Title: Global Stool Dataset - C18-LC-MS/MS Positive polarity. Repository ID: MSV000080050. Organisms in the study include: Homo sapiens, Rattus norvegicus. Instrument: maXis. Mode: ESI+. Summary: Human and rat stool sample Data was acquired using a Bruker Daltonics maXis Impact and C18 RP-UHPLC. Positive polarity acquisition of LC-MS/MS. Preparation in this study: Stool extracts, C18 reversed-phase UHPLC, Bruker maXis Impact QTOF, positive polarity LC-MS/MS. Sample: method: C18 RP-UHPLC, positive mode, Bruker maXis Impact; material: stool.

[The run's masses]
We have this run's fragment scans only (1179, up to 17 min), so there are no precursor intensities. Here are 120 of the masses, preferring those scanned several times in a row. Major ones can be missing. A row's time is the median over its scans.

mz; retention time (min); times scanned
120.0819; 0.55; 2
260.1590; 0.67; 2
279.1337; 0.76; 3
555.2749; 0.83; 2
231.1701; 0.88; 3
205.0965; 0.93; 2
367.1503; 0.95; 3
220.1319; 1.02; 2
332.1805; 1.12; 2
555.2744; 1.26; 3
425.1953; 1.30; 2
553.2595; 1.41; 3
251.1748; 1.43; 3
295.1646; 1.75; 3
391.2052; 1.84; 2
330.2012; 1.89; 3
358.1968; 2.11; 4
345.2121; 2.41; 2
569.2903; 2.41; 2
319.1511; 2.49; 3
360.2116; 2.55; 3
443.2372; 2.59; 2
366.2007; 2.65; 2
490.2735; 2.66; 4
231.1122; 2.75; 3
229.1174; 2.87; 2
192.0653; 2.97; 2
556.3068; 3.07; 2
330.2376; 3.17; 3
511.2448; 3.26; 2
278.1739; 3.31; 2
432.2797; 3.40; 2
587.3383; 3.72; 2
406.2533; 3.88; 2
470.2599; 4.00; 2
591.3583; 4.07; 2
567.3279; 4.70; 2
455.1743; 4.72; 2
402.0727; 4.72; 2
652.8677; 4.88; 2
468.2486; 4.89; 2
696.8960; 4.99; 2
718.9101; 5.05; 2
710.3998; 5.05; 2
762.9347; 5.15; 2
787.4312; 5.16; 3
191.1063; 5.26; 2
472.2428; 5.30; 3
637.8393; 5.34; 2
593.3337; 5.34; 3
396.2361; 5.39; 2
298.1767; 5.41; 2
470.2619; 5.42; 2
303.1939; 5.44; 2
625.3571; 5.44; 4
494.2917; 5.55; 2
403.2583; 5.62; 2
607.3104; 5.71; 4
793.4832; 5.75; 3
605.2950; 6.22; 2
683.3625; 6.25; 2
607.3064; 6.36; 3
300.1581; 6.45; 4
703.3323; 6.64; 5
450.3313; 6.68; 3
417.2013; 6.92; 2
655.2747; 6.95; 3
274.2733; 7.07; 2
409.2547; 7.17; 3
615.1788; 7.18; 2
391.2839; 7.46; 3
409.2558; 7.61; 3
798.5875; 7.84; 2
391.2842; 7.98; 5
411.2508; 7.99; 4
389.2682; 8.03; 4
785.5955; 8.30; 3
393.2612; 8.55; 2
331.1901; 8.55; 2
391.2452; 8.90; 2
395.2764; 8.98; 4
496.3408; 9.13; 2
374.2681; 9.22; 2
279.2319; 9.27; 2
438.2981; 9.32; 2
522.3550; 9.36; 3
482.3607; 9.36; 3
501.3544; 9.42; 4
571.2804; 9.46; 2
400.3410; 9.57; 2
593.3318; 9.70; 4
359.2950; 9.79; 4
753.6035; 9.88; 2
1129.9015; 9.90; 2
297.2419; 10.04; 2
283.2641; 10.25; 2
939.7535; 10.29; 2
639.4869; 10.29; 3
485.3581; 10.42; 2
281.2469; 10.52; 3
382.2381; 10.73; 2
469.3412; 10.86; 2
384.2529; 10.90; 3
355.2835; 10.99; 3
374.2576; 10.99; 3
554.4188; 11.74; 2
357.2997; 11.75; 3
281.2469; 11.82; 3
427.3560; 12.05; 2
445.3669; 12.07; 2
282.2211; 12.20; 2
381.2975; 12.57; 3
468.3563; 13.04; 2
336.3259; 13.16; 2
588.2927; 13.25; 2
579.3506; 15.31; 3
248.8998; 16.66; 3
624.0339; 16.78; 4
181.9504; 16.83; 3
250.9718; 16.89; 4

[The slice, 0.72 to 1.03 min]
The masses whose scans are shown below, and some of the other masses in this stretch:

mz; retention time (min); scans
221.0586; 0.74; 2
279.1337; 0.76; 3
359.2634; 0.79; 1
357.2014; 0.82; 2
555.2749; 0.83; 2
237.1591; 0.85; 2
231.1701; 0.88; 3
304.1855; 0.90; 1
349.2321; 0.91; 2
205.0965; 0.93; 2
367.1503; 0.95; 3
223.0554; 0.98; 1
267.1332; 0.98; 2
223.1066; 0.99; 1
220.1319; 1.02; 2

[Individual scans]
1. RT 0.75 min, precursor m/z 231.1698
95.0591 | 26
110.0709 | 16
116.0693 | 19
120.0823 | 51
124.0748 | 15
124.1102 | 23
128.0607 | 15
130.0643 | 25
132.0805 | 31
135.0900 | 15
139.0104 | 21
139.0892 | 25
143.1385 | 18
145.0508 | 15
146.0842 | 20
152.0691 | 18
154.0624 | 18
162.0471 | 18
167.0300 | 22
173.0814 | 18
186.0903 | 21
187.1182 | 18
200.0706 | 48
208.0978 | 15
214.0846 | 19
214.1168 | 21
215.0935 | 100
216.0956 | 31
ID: Ion formula probably C11H23N2O3+. This scan alone may not settle the call. Much of the strong signal is not assigned to this ion.

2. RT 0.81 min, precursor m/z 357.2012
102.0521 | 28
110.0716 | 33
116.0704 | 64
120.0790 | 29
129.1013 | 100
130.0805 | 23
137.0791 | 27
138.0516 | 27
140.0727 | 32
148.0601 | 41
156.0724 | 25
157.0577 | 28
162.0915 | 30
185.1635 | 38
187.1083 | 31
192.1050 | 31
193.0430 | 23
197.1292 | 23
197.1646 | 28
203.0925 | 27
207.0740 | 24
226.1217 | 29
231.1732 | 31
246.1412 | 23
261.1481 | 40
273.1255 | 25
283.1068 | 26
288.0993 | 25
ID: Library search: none. Formula candidates: C17H29N2O6+ 0.24. Low-mass fragments fit 116.0704 C5H10NO2+.

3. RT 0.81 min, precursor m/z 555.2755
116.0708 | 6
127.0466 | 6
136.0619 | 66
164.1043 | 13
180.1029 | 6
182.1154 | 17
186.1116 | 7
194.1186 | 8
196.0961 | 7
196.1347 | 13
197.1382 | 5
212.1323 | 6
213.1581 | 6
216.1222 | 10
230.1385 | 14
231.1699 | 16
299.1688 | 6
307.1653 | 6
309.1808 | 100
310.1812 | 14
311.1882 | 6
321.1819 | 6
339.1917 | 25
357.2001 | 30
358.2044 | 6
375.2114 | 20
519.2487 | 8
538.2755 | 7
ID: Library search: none. No confident formula. Neutral losses: C6H12O6 to 375.2114, C12H20O10 to 231.1699. Low-mass fragments fit 116.0708 C5H10NO2+.

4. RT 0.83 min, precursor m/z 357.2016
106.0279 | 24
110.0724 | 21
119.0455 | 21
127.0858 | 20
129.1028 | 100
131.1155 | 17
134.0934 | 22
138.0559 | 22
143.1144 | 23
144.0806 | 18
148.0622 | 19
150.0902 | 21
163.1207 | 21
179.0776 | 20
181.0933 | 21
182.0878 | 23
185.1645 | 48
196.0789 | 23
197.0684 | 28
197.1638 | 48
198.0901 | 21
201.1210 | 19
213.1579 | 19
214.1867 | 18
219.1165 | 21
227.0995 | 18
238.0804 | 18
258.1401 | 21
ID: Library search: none. Formula candidates: C17H29N2O6+ 0.22. Low-mass fragments fit 144.0806 C10H10N+, 129.1028 C6H13N2O+.

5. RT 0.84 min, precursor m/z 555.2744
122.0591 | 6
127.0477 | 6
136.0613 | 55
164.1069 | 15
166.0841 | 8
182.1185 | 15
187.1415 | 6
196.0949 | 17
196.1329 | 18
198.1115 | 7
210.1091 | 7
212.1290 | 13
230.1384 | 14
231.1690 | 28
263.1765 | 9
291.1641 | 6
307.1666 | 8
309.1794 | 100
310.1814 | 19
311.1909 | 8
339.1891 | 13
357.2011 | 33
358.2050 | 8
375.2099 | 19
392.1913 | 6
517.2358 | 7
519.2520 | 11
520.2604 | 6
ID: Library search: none. No confident formula. Neutral losses: 2 H2O to 519.2520, C6H12O6 to 375.2099, C12H20O10 to 231.1690. Low-mass fragments fit 164.1069 C10H14NO+.

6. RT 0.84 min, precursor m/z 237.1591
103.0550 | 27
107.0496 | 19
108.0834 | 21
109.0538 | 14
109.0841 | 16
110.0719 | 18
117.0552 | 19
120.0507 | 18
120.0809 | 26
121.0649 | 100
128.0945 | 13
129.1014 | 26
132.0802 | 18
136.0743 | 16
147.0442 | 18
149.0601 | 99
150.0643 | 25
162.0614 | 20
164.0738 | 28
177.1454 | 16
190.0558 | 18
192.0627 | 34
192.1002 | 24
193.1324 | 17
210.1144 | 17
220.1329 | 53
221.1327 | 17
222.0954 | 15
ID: Ion formula probably C13H21N2O2+.

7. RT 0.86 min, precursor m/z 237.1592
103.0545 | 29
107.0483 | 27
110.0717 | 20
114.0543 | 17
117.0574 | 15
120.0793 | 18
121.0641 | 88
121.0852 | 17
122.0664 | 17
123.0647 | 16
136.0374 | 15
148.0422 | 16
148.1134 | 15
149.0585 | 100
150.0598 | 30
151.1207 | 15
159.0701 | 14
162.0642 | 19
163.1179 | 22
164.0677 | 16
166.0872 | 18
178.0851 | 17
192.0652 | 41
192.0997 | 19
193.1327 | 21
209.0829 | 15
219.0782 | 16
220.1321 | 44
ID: Ion formula probably C13H21N2O2+.

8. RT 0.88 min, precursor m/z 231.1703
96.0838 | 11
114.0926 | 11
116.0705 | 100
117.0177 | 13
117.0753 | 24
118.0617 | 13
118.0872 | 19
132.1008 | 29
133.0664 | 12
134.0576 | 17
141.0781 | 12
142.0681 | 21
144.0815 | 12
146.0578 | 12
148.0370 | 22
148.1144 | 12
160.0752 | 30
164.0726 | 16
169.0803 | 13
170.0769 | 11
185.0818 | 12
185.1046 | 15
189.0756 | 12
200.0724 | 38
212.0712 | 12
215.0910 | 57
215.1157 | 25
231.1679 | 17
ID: Ion formula probably C11H23N2O3+. This scan alone may not settle the call. Much of the strong signal is not assigned to this ion.

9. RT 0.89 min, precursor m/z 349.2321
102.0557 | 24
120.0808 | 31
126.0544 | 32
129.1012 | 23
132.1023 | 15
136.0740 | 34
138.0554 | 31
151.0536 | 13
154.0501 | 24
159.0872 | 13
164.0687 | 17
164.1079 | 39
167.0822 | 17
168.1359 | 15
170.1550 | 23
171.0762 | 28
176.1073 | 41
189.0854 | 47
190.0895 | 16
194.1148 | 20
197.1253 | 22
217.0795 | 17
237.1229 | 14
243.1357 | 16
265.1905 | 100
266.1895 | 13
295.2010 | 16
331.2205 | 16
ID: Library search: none. Formula candidates: C16H33N2O6+ 0.51. The first would be C16H32N2O6 as [M+H]+. If C16H33N2O6+: assigned product ions: 331.2205 C16H31N2O5+, 295.2010 C16H27N2O3+, 265.1905 C15H25N2O2+, 189.0854 C7H13N2O4+, 176.1073 C11H14NO+, 171.0762 C7H11N2O3+, 154.0501 C7H8NO3+, 151.0536 C12H7+, 138.0554 C7H8NO2+, 132.1023 C6H14NO2+, 129.1012 C6H13N2O+, 126.0544 C6H8NO2+, 120.0808 C8H10N+, 102.0557 C4H8NO2+. Neutral losses: H2O to 331.2205, 3 H2O to 295.2010.

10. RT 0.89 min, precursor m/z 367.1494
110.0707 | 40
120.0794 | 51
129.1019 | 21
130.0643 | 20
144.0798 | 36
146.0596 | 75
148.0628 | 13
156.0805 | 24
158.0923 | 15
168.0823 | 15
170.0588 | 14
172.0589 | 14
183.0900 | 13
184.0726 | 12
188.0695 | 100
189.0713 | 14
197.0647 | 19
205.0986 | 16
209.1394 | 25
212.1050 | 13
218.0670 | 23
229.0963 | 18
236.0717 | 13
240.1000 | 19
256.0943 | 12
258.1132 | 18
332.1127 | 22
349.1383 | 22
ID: [M+H]+ of C17H22N2O7; a weak lead is 1-beta-D-Glucopyranosyl-L-tryptophan, NC(Cc1cn(C2OC(CO)C(O)C(O)C2O)c2ccccc12)C(=O)O or something close to it.
Fragment ions: 129.1019 C6H13N2O+ | 130.0643 C9H8N+ | 144.0798 C10H10N+ | 146.0596 C9H8NO+ | 156.0805 C11H10N+ | 170.0588 C11H8NO+ | 172.0589 C7H10NO4+ | 183.0900 C12H11N2+ | 188.0695 C11H10NO2+ | 197.0647 C6H13O7+ | 209.1394 C12H19NO2+• | 212.1050 C14H14NO+ | 218.0670 C11H10N2O3+• | 229.0963 C13H13N2O2+ | 240.1000 C15H14NO2+ | 256.0943 C12H16O6+• | 258.1132 C15H16NO3+ | 332.1127 C17H18NO6+ | 349.1383 C17H21N2O6+
Structure candidates for C17H22N2O7 [M+H]+, most likely first: 1-beta-D-Glucopyranosyl-L-tryptophan, NC(Cc1cn(C2OC(CO)C(O)C(O)C2O)c2ccccc12)C(=O)O 0.13 | other 0.87

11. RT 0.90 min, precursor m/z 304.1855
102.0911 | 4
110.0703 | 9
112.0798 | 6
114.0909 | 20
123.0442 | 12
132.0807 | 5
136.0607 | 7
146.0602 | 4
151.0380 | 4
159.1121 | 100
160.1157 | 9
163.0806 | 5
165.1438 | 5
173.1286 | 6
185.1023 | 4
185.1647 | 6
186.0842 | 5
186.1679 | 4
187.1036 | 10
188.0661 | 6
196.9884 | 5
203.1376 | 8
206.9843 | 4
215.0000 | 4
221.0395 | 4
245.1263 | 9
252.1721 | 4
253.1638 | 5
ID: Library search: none. Formula candidates: C13H26N3O5+ 0.19. Low-mass fragments fit 132.0807 C9H10N+, 110.0703 C5H8N3+.

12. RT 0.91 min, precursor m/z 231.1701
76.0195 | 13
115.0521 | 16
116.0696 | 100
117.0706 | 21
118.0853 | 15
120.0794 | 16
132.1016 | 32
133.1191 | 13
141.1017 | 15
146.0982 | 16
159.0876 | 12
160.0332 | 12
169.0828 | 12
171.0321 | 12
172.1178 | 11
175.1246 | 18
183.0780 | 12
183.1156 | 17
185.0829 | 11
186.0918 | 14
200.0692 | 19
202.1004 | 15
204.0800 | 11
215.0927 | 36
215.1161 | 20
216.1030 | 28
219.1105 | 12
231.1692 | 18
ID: Ion formula probably C11H23N2O3+.

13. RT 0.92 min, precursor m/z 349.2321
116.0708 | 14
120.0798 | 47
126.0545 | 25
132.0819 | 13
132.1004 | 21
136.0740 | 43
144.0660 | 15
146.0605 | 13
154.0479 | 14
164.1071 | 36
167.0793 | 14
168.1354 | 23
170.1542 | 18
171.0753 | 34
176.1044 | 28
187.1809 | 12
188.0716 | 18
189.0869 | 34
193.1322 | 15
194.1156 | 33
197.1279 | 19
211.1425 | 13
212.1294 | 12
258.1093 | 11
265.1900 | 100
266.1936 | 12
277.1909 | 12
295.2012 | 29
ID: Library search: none. No confident formula. Neutral losses: 3 H2O to 295.2012, C6H10O5 to 187.1809. Low-mass fragments fit 170.1542 C10H20NO+, 164.1071 C10H14NO+, 144.0660 C6H10NO3+, 120.0798 C8H10N+, 116.0708 C5H10NO2+.

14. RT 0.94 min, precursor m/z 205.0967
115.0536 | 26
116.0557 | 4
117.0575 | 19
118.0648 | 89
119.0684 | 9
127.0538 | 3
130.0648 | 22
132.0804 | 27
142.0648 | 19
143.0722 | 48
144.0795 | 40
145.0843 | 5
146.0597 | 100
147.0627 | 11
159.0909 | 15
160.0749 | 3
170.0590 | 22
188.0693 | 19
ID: Tryptophan, C11H12N2O2, [M+H]+, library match (level 2). SMILES NC(Cc1c[nH]c2ccccc12)C(=O)O No standard was run, so an isomer is possible. Class: Organoheterocyclic compounds > Indoles and derivatives.
Fragment ions: 115.0536 C9H7+ | 117.0575 C8H7N+• | 118.0648 C8H8N+ from *c1c[nH]c2ccccc12 | 127.0538 C10H7+ | 130.0648 C9H8N+ indolylmethyl (quinolinium) | 132.0804 C9H10N+ from *Cc1c[nH]c2ccccc12 | 142.0648 C10H8N+ | 143.0722 C10H9N+• | 144.0795 C10H10N+ | 146.0597 C9H8NO+ | 159.0909 C10H11N2+ tryptophan immonium | 170.0590 C11H8NO+ | 188.0693 C11H10NO2+

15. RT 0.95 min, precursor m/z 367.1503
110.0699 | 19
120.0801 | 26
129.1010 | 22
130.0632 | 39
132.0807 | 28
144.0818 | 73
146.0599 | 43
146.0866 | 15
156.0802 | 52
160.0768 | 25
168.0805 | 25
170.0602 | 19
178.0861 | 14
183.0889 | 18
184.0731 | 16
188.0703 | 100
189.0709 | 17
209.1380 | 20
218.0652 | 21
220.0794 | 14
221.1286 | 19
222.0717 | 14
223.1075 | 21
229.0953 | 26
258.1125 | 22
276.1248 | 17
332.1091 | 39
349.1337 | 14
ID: [M+H]+ of C17H22N2O7; best candidate, uncertain: 1-beta-D-Glucopyranosyl-L-tryptophan, NC(Cc1cn(C2OC(CO)C(O)C(O)C2O)c2ccccc12)C(=O)O. Likely class: Nucleoside and nucleotide analogues.
Fragment ions: 120.0801 C8H10N+ | 129.1010 C6H13N2O+ | 132.0807 C9H10N+ | 146.0599 C9H8NO+ | 156.0802 C11H10N+ | 168.0805 C12H10N+ | 170.0602 C11H8NO+ | 178.0861 C10H12NO2+ | 183.0889 C9H13NO3+• | 188.0703 C11H10NO2+ | 218.0652 C8H12NO6+ | 221.1286 C12H17N2O2+ | 223.1075 C11H15N2O3+ | 229.0953 C13H13N2O2+ | 258.1125 C15H16NO3+
Structure candidates for C17H22N2O7 [M+H]+, most likely first: 1-beta-D-Glucopyranosyl-L-tryptophan, NC(Cc1cn(C2OC(CO)C(O)C(O)C2O)c2ccccc12)C(=O)O 0.66 | Tryptophan 2-C-mannoside, NC(Cc1c(C2OC(CO)C(O)C(O)C2O)[nH]c2ccccc12)C(=O)O 0.09 | other 0.25

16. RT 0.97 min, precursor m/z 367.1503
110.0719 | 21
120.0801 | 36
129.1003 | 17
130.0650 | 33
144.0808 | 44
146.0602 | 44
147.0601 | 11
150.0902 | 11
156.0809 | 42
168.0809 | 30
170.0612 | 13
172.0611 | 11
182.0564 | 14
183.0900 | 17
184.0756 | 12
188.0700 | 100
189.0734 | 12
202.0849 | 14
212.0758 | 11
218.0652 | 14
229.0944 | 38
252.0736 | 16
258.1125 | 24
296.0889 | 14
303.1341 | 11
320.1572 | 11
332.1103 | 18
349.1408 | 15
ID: [M+H]+ of C17H22N2O7; best candidate, uncertain: 1-beta-D-Glucopyranosyl-L-tryptophan, NC(Cc1cn(C2OC(CO)C(O)C(O)C2O)c2ccccc12)C(=O)O. Likely class: Nucleoside and nucleotide analogues.
Fragment ions: 120.0801 C8H10N+ | 130.0650 C9H8N+ | 144.0808 C10H10N+ | 146.0602 C9H8NO+ | 150.0902 C9H12NO+ | 156.0809 C11H10N+ | 168.0809 C12H10N+ | 172.0611 C7H10NO4+ | 182.0564 C9H10O4+• | 183.0900 C12H11N2+ | 184.0756 C12H10NO+ | 188.0700 C11H10NO2+ | 202.0849 C12H12NO2+ | 212.0758 C6H14NO7+ | 218.0652 C8H12NO6+ | 229.0944 C10H15NO5+• | 252.0736 C11H12N2O5+• | 258.1125 C15H16NO3+ | 296.0889 C14H16O7+• | 303.1341 C16H19N2O4+ | 332.1103 C17H18NO6+ | 349.1408 C17H21N2O6+
Structure candidates for C17H22N2O7 [M+H]+, most likely first: 1-beta-D-Glucopyranosyl-L-tryptophan, NC(Cc1cn(C2OC(CO)C(O)C(O)C2O)c2ccccc12)C(=O)O 0.66 | Tryptophan 2-C-mannoside, NC(Cc1c(C2OC(CO)C(O)C(O)C2O)[nH]c2ccccc12)C(=O)O 0.09 | other 0.25

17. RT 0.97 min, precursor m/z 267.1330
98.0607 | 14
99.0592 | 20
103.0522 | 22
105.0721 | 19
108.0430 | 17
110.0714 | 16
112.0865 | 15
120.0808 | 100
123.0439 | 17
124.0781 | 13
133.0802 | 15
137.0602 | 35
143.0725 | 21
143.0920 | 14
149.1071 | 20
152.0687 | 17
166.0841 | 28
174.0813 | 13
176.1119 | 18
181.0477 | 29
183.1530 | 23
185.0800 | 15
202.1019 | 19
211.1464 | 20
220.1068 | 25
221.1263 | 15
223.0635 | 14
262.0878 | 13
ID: Ion formula probably C13H19N2O4+. This scan alone may not settle the call. Much of the strong signal is not assigned to this ion.

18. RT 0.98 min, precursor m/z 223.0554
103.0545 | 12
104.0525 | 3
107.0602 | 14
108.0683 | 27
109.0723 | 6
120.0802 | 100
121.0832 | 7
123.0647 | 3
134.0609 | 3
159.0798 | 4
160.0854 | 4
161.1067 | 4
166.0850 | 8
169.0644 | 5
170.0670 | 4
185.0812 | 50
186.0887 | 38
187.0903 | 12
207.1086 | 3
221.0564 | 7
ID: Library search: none. No confident formula. Low-mass fragments fit 103.0545 C8H7+.

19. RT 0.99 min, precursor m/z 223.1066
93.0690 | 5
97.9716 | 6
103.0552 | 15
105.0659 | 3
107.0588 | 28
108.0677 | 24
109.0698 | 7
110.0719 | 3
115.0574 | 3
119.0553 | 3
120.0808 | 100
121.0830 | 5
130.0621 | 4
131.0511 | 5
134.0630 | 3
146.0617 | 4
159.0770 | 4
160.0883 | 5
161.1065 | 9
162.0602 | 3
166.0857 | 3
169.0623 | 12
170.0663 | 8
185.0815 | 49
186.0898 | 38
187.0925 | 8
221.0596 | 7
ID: Ion formula probably C11H15N2O3+. This scan alone may not settle the call.

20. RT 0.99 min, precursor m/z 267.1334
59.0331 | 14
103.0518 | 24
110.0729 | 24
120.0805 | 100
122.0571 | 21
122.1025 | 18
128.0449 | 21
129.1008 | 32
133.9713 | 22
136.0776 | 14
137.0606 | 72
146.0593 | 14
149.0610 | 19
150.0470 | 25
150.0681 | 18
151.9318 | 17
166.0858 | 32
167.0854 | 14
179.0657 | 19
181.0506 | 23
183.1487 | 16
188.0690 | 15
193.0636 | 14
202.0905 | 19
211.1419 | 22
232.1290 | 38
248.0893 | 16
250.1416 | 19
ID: Ion formula probably C13H19N2O4+. This scan alone may not settle the call.

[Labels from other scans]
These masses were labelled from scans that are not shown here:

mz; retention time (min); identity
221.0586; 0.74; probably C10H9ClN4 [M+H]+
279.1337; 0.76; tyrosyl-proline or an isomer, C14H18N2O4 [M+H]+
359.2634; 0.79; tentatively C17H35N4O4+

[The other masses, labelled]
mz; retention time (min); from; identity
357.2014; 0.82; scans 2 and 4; unassigned
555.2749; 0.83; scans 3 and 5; unassigned
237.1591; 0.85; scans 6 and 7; tentatively C13H21N2O2+
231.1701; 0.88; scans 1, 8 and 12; tentatively C11H23N2O3+ (the spectrum may be mixed)
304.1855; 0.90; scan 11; unassigned
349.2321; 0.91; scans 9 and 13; unassigned
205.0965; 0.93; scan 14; putatively Tryptophan, C11H12N2O2 [M+H]+
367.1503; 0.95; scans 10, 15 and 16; tentatively 1-beta-D-Glucopyranosyl-L-tryptophan or an isomer, C17H22N2O7 [M+H]+
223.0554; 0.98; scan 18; unassigned
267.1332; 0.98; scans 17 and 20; tentatively C13H19N2O4+ (the spectrum may be mixed)
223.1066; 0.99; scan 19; tentatively C11H15N2O3+
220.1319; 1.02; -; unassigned